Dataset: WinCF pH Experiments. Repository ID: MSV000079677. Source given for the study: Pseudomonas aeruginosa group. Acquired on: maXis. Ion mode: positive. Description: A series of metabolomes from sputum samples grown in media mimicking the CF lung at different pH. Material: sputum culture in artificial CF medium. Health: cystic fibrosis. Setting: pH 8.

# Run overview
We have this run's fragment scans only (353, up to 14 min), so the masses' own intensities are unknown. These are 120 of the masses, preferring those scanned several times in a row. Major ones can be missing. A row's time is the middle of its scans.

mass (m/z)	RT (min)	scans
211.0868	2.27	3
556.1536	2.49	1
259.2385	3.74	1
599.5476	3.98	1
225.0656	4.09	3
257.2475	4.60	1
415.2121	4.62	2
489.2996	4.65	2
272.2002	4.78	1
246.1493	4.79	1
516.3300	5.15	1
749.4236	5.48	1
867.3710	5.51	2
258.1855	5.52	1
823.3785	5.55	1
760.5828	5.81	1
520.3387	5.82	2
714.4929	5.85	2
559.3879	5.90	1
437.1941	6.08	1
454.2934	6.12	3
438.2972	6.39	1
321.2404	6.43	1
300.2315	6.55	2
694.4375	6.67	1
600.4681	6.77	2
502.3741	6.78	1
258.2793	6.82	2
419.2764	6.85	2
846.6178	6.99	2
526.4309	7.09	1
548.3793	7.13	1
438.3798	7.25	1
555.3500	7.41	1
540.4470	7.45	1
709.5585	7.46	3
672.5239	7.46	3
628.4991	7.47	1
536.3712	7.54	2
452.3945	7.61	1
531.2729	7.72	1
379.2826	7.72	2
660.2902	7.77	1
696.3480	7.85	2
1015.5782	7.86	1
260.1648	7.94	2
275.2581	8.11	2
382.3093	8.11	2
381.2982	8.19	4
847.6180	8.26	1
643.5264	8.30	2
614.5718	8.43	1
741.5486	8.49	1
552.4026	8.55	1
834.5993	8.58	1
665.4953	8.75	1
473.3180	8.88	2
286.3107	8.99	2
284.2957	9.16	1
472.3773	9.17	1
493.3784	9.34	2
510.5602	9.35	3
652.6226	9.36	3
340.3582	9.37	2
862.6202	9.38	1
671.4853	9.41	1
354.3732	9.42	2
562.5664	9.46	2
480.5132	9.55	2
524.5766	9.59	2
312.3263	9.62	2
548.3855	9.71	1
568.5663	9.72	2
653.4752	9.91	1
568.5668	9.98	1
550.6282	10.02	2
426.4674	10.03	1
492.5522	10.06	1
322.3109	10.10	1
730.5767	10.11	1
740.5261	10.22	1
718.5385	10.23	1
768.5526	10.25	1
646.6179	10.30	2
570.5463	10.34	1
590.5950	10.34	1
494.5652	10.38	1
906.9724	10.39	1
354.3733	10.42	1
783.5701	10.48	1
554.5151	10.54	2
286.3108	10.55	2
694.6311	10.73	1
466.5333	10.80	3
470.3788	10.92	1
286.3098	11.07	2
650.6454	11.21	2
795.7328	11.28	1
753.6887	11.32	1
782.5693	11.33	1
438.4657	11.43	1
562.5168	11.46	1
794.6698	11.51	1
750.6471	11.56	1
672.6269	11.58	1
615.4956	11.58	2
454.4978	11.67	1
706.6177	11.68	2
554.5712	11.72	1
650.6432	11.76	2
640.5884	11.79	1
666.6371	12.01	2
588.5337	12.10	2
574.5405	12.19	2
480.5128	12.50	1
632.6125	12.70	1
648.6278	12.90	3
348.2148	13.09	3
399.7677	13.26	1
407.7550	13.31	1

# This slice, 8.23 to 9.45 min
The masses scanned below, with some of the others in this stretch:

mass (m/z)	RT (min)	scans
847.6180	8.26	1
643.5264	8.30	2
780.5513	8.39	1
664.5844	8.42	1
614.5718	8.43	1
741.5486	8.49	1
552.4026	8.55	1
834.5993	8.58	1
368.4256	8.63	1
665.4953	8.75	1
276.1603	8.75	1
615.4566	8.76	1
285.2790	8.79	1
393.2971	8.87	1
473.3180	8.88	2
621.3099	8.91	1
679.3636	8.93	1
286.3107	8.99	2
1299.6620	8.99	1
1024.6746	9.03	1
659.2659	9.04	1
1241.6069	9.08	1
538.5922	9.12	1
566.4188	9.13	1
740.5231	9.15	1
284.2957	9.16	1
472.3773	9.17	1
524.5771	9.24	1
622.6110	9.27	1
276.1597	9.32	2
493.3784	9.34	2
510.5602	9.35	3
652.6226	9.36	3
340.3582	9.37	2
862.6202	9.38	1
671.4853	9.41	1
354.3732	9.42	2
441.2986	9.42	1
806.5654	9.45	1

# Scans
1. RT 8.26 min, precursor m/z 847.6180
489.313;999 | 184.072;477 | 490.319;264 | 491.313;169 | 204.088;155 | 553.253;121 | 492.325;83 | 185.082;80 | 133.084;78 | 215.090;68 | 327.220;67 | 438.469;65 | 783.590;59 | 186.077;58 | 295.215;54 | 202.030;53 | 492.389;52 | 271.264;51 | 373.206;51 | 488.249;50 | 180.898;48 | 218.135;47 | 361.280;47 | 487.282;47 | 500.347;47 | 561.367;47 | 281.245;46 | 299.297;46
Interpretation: Fragment formulas: 491.313 C25H48O7P+, 204.088 C8H14NO5+, 185.082 C9H13O4+, 184.072 C5H15NO4P+. Tentative composition C45H88N2O10P+.

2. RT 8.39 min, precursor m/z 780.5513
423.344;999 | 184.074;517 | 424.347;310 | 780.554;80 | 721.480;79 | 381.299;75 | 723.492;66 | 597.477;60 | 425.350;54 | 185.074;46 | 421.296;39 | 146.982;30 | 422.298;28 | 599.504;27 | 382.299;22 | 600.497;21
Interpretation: Fragments: 723.492 C41H72O8P+, 721.480 C41H70O8P+, 423.344 C26H47O4+, 381.299 C23H41O4+, 184.074 C5H15NO4P+. Likely the lipid PC 36:5 (C44H78NO8P, [M+H]+).

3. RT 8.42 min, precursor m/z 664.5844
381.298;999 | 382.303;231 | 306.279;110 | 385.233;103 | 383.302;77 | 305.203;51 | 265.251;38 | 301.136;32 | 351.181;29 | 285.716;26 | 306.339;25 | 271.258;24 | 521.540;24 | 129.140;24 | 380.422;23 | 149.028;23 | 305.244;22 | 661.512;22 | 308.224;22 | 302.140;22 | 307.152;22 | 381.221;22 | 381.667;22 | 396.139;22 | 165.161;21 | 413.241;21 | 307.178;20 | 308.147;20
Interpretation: Tentative composition C39H79NNaO5+. This ion alone may not settle the call.

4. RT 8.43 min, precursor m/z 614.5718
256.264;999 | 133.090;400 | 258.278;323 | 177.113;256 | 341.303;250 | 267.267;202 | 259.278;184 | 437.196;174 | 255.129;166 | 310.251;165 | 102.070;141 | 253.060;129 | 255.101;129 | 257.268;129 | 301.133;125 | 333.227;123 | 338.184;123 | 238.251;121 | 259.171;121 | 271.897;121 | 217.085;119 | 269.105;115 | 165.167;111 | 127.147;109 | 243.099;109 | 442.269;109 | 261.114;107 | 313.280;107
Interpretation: Fragment formulas: 258.278 C16H36NO+, 256.264 C16H34NO+. Tentative composition C37H76NO5+.

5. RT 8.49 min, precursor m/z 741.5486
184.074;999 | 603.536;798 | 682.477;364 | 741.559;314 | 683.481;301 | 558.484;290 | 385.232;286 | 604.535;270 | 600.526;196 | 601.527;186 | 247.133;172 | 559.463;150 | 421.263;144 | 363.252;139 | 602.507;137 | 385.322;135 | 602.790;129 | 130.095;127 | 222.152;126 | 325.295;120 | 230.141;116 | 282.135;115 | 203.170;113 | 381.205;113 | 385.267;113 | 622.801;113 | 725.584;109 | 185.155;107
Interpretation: Mass differences fit C3H9N to 682.477, C2H8NO4P to 600.526. Tentative composition C41H78N2O7P+. This scan alone may not settle the call.

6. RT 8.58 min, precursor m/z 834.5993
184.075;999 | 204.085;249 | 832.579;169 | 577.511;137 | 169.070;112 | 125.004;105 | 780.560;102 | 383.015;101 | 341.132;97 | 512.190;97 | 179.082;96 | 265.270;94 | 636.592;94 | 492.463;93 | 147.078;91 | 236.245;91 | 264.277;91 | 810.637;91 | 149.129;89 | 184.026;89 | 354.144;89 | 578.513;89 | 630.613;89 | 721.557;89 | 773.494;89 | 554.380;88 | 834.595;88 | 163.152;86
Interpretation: Fragment formulas: 204.085 C8H14NO5+, 184.075 C12H10NO+. Likely the lipid PC 40:6 (C48H84NO8P, [M+H]+).

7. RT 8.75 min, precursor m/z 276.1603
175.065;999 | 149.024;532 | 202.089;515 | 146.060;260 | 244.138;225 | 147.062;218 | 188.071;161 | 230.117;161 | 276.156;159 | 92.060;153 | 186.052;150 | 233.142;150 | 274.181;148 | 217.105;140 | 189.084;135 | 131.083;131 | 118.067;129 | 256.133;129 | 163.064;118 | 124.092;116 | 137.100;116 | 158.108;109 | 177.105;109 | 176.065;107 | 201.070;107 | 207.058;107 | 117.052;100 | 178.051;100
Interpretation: Formula: undetermined. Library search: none.

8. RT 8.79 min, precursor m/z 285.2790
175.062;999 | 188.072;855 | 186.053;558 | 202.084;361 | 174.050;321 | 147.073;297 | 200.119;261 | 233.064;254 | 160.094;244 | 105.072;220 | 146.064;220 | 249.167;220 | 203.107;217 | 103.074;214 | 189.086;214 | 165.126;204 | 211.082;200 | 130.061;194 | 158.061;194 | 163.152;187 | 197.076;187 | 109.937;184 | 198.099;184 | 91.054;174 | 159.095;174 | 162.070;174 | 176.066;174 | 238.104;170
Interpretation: Tentative composition C18H37O2+. Some main peaks are unassigned, so the spectrum may be mixed.

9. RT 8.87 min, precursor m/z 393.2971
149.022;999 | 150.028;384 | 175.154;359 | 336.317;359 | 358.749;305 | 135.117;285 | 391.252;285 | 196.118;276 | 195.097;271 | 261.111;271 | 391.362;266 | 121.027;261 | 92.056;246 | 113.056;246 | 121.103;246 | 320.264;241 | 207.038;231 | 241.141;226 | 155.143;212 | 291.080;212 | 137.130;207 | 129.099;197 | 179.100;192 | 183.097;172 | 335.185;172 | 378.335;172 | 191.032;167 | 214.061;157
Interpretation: Tentative composition C22H42NaO4+. This scan alone may not settle the call. Some main peaks are unassigned, so the spectrum may be mixed.

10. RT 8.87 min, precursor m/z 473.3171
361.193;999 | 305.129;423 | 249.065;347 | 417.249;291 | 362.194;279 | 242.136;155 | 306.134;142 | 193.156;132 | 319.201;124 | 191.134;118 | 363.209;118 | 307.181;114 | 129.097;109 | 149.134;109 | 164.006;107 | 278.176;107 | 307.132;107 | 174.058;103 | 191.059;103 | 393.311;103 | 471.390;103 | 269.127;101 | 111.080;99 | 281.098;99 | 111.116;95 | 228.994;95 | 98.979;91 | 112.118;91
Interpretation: The ion is C29H46O3P+. This scan alone may not settle the call. Some main peaks are unassigned, so the spectrum may be mixed.

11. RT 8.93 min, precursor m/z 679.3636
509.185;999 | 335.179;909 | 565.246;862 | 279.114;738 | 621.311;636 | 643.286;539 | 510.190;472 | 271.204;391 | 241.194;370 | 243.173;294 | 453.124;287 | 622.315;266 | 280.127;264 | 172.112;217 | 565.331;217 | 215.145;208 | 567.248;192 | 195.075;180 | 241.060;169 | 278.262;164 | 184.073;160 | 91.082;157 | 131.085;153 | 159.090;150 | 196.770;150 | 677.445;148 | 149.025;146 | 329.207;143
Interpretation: Small ions: 172.112 C12H14N+, 131.085 C10H11+. Formula: undetermined. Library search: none.

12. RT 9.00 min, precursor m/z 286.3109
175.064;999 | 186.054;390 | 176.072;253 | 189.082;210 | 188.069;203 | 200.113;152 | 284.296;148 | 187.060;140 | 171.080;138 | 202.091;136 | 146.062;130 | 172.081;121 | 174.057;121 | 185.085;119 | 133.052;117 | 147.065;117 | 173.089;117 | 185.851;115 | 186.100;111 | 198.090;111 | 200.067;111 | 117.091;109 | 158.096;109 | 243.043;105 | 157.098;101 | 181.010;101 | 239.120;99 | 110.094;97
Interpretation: Tentative composition C18H40NO+. Some main peaks are unassigned, so the spectrum may be mixed.

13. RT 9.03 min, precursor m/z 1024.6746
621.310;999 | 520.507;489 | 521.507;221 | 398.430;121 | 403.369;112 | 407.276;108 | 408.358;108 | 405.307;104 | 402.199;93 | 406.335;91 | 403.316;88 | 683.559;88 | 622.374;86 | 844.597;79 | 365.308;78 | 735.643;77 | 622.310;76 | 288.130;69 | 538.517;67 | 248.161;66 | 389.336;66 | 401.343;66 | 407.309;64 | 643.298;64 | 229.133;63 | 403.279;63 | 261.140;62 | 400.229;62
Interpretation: Peaks explained: 621.310 C29H49O14+, 407.276 C24H39O5+, 402.199 C15H32NO11+, 288.130 C9H22NO9+. Ion C52H98NO18+, likely [M+H]+ of C52H97NO18; structure open.
Structure candidates for C52H97NO18 [M+H]+, most likely first: CCCCCCCCCCCCCC=CC(O)C(COC1OC(CO)C(OC2OC(CO)C(OC3OC(CO)C(O)C(O)C3O)C(O)C2O)C(O)C1O)NC(=O)CCCCCCCCCCCCCCC 14%; not listed 86%

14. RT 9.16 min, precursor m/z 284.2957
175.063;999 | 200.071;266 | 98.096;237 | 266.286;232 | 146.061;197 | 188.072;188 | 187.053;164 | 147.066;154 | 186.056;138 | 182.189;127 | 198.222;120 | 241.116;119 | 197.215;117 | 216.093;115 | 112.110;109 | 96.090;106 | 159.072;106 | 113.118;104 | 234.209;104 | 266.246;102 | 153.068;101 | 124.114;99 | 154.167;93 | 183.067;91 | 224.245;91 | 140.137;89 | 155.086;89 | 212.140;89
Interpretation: Mass differences fit H2O to 266.286. Peaks explained: 266.286 C18H36N+, 198.222 C13H28N+, 98.096 C6H12N+. Tentative composition C18H38NO+. Some main peaks are unassigned, so the spectrum may be mixed.

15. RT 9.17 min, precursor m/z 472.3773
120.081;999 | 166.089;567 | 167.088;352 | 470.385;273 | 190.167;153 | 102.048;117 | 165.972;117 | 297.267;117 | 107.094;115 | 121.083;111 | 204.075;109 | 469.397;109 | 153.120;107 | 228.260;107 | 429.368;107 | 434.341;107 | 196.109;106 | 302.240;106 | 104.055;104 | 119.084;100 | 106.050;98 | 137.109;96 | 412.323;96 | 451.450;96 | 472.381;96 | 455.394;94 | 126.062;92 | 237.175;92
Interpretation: Assigned product ions: 120.081 C8H10N+, 106.050 C3H8NO3+. Tentative composition C30H50NO3+. Some main peaks are unassigned, so the spectrum may be mixed.

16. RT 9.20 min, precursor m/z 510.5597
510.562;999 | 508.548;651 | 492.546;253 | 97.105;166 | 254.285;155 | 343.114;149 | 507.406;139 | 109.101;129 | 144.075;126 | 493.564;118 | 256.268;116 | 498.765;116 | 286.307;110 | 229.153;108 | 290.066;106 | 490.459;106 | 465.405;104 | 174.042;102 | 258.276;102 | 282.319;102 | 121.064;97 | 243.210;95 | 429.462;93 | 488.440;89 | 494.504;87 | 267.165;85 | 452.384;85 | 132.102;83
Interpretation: Tentative composition C34H72NO+.

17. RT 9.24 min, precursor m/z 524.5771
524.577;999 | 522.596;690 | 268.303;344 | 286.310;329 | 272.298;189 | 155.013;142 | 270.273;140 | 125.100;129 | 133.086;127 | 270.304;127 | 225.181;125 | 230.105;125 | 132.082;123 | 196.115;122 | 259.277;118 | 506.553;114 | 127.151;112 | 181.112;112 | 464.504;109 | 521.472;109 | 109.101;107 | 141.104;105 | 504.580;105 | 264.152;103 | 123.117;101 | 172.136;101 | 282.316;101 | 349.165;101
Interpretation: Fragment formulas: 286.310 C18H40NO+, 109.101 C8H13+. Tentative composition C35H74NO+. Some main peaks are unassigned, so the spectrum may be mixed.

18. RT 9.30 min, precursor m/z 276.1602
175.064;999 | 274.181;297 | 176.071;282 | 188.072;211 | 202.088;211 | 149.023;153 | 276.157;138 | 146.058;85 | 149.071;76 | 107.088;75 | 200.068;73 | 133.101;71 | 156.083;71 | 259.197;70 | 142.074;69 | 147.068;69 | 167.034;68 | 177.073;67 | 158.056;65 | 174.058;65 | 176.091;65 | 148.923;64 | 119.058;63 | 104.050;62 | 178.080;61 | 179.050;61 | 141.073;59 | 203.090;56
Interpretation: Ion C16H22NO3+, likely [M+H]+ of C16H21NO3; structure open.

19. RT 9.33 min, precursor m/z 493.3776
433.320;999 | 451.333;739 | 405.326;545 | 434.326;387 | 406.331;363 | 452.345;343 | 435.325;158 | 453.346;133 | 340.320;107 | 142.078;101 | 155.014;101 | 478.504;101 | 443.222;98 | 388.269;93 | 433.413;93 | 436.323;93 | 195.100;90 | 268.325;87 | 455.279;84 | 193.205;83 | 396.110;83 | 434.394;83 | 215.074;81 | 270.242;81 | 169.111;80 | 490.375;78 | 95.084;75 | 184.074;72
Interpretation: Ranked ion formulas (unconfirmed): C32H49N2O2+ 0.17. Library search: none.

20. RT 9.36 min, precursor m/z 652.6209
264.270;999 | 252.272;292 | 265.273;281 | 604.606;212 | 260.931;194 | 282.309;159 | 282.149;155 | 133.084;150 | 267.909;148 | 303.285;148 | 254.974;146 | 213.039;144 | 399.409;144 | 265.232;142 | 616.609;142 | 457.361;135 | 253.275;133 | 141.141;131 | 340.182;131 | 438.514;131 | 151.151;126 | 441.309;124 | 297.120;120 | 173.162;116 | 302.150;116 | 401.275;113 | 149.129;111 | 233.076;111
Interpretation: Tentative composition C41H82NO4+. This scan alone may not settle the call. Some main peaks are unassigned, so the spectrum may be mixed.

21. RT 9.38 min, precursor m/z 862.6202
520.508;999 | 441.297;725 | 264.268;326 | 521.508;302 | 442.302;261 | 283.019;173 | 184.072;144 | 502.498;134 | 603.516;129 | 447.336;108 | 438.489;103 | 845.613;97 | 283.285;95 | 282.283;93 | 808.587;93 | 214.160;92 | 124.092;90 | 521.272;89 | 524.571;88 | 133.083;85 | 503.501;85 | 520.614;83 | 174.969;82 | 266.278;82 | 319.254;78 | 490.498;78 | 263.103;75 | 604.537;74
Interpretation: Peaks explained: 520.508 C34H66NO2+, 441.297 C28H41O4+, 264.268 C18H34N+. Ion C46H88NO13+, likely [M+H]+ of C46H87NO13; structure open.

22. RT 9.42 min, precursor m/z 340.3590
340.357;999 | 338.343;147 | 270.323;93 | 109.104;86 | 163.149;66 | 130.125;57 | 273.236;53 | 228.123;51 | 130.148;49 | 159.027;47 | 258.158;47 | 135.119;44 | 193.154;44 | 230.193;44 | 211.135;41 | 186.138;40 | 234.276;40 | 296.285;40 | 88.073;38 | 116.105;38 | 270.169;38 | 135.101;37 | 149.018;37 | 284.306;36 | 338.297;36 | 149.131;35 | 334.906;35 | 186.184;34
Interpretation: Tentative composition C22H46NO+. This scan alone may not settle the call.

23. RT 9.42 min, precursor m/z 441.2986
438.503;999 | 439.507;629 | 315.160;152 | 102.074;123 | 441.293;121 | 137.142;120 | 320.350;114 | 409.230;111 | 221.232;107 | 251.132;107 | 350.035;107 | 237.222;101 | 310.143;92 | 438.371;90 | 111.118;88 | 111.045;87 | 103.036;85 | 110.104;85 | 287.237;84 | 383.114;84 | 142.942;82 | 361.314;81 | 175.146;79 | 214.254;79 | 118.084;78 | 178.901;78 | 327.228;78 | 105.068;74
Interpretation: Tentative composition C26H42NaO4+. This ion alone may not settle the call. Some main peaks are unassigned, so the spectrum may be mixed.

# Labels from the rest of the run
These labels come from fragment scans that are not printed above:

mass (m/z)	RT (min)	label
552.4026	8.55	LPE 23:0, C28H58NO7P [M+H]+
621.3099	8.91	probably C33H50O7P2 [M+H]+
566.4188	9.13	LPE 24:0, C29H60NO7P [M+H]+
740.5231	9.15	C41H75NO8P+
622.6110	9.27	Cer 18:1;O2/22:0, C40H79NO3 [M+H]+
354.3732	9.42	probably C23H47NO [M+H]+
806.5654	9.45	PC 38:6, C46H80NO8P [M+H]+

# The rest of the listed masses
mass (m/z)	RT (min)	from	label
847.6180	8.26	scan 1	tentatively C45H88N2O10P+
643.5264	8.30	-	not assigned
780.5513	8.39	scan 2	likely PC 36:5, C44H78NO8P [M+H]+
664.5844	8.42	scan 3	tentatively C39H79NNaO5+
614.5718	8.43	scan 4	tentatively C37H76NO5+
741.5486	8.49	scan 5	tentatively C41H78N2O7P+
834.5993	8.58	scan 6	likely PC 40:6, C48H84NO8P [M+H]+
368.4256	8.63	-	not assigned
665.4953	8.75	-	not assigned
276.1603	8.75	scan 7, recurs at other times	not assigned (perhaps background, or a peak's tail)
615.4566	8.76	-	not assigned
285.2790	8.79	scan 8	tentatively C18H37O2+ (the spectrum may be mixed)
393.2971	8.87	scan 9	tentatively C22H42NaO4+ (the spectrum may be mixed)
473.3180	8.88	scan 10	probably C29H46O3P+ (the spectrum may be mixed)
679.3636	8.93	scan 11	not assigned
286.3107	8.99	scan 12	tentatively C18H40NO+ (the spectrum may be mixed)
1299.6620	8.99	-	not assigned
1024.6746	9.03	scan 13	probably C52H97NO18 [M+H]+
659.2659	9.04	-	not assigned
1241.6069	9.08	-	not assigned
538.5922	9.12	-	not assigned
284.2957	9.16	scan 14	tentatively C18H38NO+ (the spectrum may be mixed)
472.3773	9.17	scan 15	tentatively C30H50NO3+ (the spectrum may be mixed)
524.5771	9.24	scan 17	tentatively C35H74NO+ (the spectrum may be mixed)
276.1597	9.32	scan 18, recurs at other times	probably C16H21NO3 [M+H]+ (perhaps background, or a peak's tail)
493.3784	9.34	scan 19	not assigned
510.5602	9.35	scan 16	tentatively C34H72NO+
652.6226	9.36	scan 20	tentatively C41H82NO4+ (the spectrum may be mixed)
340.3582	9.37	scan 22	tentatively C22H46NO+
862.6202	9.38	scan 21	probably C46H87NO13 [M+H]+
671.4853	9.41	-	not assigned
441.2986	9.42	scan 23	tentatively C26H42NaO4+ (the spectrum may be mixed)